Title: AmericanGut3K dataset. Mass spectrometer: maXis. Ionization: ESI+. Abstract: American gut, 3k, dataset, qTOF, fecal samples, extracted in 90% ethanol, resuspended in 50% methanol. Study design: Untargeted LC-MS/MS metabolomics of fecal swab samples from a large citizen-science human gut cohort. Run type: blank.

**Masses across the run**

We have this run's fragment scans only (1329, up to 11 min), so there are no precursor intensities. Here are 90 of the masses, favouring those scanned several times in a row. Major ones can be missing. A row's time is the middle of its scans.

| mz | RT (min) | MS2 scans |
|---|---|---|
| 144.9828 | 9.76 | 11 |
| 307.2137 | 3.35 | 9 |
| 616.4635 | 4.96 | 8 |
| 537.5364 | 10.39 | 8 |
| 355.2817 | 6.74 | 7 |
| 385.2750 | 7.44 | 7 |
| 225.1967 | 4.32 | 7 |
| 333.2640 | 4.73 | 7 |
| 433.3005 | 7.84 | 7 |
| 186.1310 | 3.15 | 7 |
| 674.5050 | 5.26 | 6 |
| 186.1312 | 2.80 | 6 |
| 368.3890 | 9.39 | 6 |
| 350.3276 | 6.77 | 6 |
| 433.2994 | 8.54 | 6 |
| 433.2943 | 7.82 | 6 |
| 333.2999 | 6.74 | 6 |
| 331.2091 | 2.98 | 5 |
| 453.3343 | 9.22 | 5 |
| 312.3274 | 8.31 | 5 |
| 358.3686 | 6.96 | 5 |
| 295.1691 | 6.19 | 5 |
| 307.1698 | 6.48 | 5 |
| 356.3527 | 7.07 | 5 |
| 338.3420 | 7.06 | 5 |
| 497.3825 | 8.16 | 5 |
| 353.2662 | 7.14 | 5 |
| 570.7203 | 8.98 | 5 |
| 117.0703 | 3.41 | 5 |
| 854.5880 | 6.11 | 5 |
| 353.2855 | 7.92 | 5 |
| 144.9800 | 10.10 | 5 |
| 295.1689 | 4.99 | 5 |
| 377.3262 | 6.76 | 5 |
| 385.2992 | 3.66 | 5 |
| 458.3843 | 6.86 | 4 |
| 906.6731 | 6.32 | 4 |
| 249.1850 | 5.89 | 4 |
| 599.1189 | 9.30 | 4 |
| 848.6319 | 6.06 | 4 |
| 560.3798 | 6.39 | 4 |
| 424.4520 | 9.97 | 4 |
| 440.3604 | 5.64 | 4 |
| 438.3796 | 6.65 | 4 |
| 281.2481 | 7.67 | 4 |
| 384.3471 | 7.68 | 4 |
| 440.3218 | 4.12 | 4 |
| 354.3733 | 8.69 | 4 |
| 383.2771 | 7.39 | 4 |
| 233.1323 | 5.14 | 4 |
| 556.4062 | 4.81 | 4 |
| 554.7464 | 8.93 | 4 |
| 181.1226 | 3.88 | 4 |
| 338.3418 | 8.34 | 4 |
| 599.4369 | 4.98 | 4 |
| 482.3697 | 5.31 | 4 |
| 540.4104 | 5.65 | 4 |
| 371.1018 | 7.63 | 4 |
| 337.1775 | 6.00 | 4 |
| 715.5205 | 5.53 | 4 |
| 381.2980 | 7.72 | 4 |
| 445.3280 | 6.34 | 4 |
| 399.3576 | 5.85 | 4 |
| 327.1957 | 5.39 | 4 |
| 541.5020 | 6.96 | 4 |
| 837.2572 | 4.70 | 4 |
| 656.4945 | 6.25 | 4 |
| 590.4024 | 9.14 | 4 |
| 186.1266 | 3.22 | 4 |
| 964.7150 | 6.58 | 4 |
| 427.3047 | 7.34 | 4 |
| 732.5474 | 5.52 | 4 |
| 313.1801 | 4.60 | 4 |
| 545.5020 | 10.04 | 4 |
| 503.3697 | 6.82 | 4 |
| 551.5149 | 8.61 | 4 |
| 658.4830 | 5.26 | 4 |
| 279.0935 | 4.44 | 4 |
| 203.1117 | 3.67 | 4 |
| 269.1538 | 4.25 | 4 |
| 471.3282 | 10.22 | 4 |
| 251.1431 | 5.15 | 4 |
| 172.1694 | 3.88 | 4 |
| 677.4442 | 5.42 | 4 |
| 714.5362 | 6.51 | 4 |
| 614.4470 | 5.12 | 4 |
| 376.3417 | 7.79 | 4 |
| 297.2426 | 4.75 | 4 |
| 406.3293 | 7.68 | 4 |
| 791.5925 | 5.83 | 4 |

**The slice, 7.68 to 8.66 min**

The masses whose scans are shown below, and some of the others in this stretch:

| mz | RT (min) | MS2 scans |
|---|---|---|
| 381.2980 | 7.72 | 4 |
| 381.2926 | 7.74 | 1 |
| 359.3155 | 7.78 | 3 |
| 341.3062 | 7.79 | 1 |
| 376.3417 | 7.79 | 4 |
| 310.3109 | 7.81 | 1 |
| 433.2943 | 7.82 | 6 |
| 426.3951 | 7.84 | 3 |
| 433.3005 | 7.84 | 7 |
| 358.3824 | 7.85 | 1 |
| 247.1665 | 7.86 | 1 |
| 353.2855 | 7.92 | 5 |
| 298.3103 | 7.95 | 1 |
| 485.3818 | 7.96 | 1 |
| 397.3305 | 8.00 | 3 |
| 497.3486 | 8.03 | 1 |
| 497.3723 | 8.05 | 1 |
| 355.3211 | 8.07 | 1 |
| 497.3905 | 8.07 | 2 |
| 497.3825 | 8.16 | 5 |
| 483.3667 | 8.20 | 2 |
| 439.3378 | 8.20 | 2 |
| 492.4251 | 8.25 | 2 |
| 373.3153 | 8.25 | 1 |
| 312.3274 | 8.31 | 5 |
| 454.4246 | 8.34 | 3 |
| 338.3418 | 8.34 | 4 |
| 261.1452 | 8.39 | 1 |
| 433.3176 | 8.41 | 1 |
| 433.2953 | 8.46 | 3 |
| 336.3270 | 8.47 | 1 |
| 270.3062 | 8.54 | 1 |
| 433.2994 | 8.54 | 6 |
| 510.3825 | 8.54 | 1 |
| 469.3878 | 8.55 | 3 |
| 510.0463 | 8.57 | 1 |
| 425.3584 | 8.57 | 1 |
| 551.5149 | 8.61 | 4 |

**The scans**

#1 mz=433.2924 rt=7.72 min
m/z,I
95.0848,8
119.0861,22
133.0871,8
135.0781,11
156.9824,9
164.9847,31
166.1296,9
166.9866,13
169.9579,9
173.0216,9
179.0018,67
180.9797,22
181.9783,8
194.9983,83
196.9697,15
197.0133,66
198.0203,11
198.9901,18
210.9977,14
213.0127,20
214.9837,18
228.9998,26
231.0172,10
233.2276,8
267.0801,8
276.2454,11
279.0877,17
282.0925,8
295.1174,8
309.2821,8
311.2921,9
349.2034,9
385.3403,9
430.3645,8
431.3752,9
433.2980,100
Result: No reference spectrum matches. No formula scored well. Fragments with one fitting formula: 119.0861 C9H11+, 95.0848 C7H11+.

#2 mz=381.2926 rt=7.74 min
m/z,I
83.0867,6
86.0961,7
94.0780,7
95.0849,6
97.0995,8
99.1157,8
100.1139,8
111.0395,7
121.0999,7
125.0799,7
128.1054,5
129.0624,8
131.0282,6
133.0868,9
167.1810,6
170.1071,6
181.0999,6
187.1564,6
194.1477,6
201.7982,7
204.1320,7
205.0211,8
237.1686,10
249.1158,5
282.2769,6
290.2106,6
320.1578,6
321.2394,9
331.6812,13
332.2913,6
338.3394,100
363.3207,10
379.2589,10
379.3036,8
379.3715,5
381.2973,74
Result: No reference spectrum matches. No formula scored well. Fragments with one fitting formula: 99.1157 C7H15+, 95.0849 C7H11+, 86.0961 C5H12N+.

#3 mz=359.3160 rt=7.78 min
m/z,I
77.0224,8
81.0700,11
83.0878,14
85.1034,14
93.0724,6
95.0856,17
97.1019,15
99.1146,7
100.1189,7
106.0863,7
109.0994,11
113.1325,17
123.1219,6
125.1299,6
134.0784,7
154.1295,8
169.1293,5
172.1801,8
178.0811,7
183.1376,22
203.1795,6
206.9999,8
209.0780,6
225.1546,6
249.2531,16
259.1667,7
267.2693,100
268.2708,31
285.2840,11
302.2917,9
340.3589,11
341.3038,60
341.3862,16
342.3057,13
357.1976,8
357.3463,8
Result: The ion is C21H43O4+. Confidence 1.00.
Peaks: 77.0224 C2H5O3+; 81.0700 C6H9+; 95.0856 C7H11+; 97.1019 C7H13+; 113.1325 C8H17+; 183.1376 C11H19O2+; 267.2693 C18H35O+ (loss of C3H8O3); 341.3038 C21H41O3+ (loss of H2O)

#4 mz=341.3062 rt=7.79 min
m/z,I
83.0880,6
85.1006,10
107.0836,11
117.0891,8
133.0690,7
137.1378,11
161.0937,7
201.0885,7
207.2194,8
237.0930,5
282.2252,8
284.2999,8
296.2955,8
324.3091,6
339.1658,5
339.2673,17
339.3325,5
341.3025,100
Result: Best ion formula, uncertain: C21H41O3+. A better scan would help confirm this.

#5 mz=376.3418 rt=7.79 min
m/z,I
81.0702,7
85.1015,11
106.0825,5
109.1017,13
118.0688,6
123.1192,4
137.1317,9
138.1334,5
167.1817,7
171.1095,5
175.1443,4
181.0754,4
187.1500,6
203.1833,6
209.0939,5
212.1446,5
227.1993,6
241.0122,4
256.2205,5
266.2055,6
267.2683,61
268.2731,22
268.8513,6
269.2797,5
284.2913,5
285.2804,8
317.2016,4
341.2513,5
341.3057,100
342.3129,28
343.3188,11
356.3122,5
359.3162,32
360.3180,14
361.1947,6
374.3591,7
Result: Tentatively the lipid MG 18:0 (C21H42O4, [M+NH4]+). Confidence 0.69.
Peaks: 81.0702 C6H9+; 85.1015 C6H13+; 109.1017 C8H13+; 137.1317 C10H17+; 267.2683 C18H35O+; 341.3057 C21H41O3+ (loss of H2O + NH3); 359.3162 C21H43O4+ (loss of NH3)

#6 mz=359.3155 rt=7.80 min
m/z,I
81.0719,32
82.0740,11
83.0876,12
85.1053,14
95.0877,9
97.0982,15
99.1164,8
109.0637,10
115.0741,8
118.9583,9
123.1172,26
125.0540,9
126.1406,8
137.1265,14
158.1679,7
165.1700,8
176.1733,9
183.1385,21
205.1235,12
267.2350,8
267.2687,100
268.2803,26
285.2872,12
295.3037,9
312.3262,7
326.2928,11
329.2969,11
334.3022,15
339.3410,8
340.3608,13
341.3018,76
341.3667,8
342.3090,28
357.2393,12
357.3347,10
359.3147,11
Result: Elutes with scan 5, and together they fit one molecule, C21H42O4, as [M+NH4]+ there and [M+H]+ here. The ion is then C21H43O4+.

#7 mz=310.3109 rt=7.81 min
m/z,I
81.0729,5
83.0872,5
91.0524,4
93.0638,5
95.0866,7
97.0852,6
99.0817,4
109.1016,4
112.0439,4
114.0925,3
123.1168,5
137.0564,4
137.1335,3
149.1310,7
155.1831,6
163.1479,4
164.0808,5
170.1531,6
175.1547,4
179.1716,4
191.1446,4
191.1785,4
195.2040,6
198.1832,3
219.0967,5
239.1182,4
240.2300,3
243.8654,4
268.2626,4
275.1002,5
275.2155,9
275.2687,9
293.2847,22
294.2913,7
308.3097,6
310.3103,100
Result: Best ion formula, uncertain: C20H40NO+.

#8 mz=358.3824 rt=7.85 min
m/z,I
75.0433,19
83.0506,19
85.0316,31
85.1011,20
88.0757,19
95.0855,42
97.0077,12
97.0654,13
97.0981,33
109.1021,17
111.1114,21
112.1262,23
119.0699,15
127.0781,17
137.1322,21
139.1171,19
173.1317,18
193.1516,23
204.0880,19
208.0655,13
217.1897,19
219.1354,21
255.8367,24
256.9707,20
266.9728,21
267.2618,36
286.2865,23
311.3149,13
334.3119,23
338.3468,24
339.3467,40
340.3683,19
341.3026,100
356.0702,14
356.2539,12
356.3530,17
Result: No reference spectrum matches. No formula scored well. Fragments with one fitting formula: 137.1322 C10H17+, 119.0699 C5H11O3+, 97.0654 C6H9O+, 95.0855 C7H11+, 88.0757 C4H10NO+, 85.1011 C6H13+, 75.0433 C3H7O2+.

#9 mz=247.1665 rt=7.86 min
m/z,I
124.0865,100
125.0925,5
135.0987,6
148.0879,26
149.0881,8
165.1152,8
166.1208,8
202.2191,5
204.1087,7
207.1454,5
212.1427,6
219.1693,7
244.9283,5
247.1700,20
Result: Best ion formula, uncertain: C12H19N6+. A better scan would help confirm this. Confidence 0.83.
Peaks: 124.0865 C6H10N3+ (loss of C6H9N3)

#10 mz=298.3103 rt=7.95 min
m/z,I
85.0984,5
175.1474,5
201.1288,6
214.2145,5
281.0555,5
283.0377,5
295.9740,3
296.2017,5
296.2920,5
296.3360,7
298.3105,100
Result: Best ion formula, uncertain: C19H40NO+.

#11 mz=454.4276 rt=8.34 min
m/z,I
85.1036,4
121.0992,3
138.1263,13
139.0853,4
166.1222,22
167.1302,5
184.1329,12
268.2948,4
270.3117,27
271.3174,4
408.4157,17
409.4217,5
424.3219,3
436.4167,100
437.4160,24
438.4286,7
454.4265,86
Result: [M+H]+ of C28H55NO3; a weak lead is 10-(octadecylamino)-10-oxodecanoic acid, CCCCCCCCCCCCCCCCCCNC(=O)CCCCCCCCC(=O)O or something close to it. A better scan would help confirm this. Confidence 0.61.
Peaks: 166.1222 C10H16NO+; 184.1329 C10H18NO2+; 436.4167 C28H54NO2+ (loss of H2O); 454.4265 precursor

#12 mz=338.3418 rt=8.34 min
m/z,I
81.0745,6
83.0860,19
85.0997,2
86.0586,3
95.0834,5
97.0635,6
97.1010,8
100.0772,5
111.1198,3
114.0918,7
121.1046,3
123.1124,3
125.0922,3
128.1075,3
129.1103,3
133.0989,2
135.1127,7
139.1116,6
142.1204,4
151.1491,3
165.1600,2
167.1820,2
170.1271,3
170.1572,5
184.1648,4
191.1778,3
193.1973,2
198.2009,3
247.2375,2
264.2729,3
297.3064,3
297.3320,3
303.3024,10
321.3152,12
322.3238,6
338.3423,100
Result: Probably FA 22:1 amide, C22H43NO, as [M+H]+.

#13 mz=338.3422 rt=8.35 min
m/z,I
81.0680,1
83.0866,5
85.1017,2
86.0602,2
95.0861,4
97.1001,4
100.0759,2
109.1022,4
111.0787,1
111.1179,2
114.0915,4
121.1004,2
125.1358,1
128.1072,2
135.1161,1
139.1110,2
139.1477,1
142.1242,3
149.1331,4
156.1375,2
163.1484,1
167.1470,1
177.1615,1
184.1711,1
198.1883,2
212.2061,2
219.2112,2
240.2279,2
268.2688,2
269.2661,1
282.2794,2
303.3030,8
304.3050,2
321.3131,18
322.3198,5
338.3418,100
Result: Likely formula C22H43NO ([M+H]+, ion C22H44NO+). Confidence 0.97.
Peaks: 85.1017 C6H13+; 86.0602 C4H8NO+; 95.0861 C7H11+; 97.1001 C7H13+; 100.0759 C5H10NO+; 114.0915 C6H12NO+; 121.1004 C9H13+; 128.1072 C7H14NO+; 135.1161 C10H15+; 139.1110 C9H15O+ (loss of C13H29N); 139.1477 C10H19+ (loss of C12H25NO); 149.1331 C11H17+; 156.1375 C9H18NO+ (loss of C13H26); 163.1484 C12H19+; 282.2794 C18H36NO+ (loss of C4H8); 303.3030 C22H39+ (loss of H2O + NH3); 321.3131 C22H41O+ (loss of NH3); 338.3418 precursor

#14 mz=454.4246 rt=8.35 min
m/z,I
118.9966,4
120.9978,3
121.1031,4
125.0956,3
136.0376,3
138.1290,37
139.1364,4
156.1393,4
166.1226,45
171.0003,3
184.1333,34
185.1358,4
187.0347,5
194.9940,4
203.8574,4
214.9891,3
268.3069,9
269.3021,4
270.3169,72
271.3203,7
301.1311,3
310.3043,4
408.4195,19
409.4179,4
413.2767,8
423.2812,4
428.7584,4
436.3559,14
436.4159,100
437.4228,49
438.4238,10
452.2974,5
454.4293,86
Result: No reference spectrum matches. No formula scored well. Losses from the precursor: CH2O2 to 408.4195. Fragments with one fitting formula: 166.1226 C10H16NO+.

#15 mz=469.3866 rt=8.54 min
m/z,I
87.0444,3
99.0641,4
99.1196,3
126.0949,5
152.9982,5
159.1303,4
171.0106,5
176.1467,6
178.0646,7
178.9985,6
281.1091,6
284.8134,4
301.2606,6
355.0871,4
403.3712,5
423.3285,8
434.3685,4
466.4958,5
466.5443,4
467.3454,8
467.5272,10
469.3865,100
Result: Best ion formula, uncertain: C26H54NaO5+. This ion alone may not settle the call.

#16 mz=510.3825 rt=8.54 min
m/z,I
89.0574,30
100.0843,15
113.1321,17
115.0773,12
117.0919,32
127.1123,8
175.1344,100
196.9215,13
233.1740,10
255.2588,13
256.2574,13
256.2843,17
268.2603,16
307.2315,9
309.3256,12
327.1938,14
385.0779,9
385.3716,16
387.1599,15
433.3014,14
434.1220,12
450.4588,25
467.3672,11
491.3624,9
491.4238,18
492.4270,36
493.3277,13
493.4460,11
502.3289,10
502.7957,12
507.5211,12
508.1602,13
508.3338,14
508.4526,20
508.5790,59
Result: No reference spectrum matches. No formula scored well. Fragments with one fitting formula: 127.1123 C8H15O+, 113.1321 C8H17+.

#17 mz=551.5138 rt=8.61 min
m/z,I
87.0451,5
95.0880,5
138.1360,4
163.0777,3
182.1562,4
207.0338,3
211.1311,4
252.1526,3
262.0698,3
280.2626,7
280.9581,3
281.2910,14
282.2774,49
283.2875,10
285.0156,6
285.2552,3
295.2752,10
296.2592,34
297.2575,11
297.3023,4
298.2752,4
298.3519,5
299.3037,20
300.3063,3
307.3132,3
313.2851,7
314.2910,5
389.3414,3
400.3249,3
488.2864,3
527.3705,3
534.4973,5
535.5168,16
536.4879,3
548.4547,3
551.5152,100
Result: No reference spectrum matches. Formula candidates: C34H67N2O3+ 0.60. If right, neutral C34H66N2O3, [M+H]+. Assuming C34H67N2O3+: fragments: 313.2851 C18H37N2O2+, 299.3037 C18H39N2O+, 298.2752 C18H36NO2+, 297.2575 C22H33+, 296.2592 C18H34NO2+, 295.2752 C18H35N2O+, 282.2774 C18H36NO+, 280.2626 C18H34NO+, 211.1311 C12H19O3+.

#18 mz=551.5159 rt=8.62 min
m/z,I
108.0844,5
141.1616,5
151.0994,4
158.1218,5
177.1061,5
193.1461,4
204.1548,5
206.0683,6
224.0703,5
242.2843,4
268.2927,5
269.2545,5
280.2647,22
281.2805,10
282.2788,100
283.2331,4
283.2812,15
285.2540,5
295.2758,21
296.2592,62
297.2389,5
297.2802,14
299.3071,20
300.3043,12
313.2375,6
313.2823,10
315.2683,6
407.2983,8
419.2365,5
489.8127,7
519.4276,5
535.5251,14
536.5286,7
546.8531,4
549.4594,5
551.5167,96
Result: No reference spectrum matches. Formula candidates: C34H67N2O3+ 0.11.

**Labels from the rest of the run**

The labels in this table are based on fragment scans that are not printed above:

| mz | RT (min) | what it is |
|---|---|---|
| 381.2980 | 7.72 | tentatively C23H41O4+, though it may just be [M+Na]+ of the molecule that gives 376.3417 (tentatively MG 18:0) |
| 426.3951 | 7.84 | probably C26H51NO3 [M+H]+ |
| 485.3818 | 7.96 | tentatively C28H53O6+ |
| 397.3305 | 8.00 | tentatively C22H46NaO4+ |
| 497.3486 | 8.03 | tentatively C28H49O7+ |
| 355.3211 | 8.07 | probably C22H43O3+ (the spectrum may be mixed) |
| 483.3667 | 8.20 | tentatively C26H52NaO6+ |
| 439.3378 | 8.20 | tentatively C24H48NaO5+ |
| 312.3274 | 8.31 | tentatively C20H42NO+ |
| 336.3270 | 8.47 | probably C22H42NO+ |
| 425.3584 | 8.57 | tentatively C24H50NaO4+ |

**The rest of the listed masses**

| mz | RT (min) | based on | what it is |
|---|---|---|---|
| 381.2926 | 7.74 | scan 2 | no label |
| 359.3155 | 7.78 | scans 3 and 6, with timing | probably [M+H]+ of the molecule that gives 376.3417 (tentatively MG 18:0) |
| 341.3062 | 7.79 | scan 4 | tentatively C21H41O3+ |
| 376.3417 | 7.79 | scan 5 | tentatively MG 18:0, C21H42O4 [M+NH4]+ |
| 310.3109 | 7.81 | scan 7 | tentatively C20H40NO+ |
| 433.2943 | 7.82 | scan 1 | no label |
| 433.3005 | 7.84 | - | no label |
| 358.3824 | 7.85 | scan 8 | no label |
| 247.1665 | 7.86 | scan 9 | tentatively C12H19N6+ |
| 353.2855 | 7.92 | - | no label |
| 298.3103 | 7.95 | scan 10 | tentatively C19H40NO+ |
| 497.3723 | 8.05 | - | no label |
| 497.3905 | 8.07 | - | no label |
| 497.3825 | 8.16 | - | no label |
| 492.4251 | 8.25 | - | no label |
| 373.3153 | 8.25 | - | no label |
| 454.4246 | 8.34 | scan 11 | tentatively 10-(octadecylamino)-10-oxodecanoic acid or an isomer, C28H55NO3 [M+H]+, usually a lab contaminant |
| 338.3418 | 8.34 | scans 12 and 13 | likely FA 22:1 amide, C22H43NO [M+H]+, usually a lab contaminant |
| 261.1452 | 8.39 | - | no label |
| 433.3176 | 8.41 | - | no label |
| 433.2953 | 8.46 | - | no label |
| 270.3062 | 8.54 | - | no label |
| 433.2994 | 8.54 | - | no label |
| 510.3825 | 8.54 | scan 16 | no label |
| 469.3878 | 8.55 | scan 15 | tentatively C26H54NaO5+ |
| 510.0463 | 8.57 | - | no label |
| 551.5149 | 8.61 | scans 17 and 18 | no label |

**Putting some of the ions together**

- At 7.79 min, 2 masses probably come from one molecule, tentatively MG 18:0 (C21H42O4): 376.3417 [M+NH4]+ and 359.3155 [M+H]+.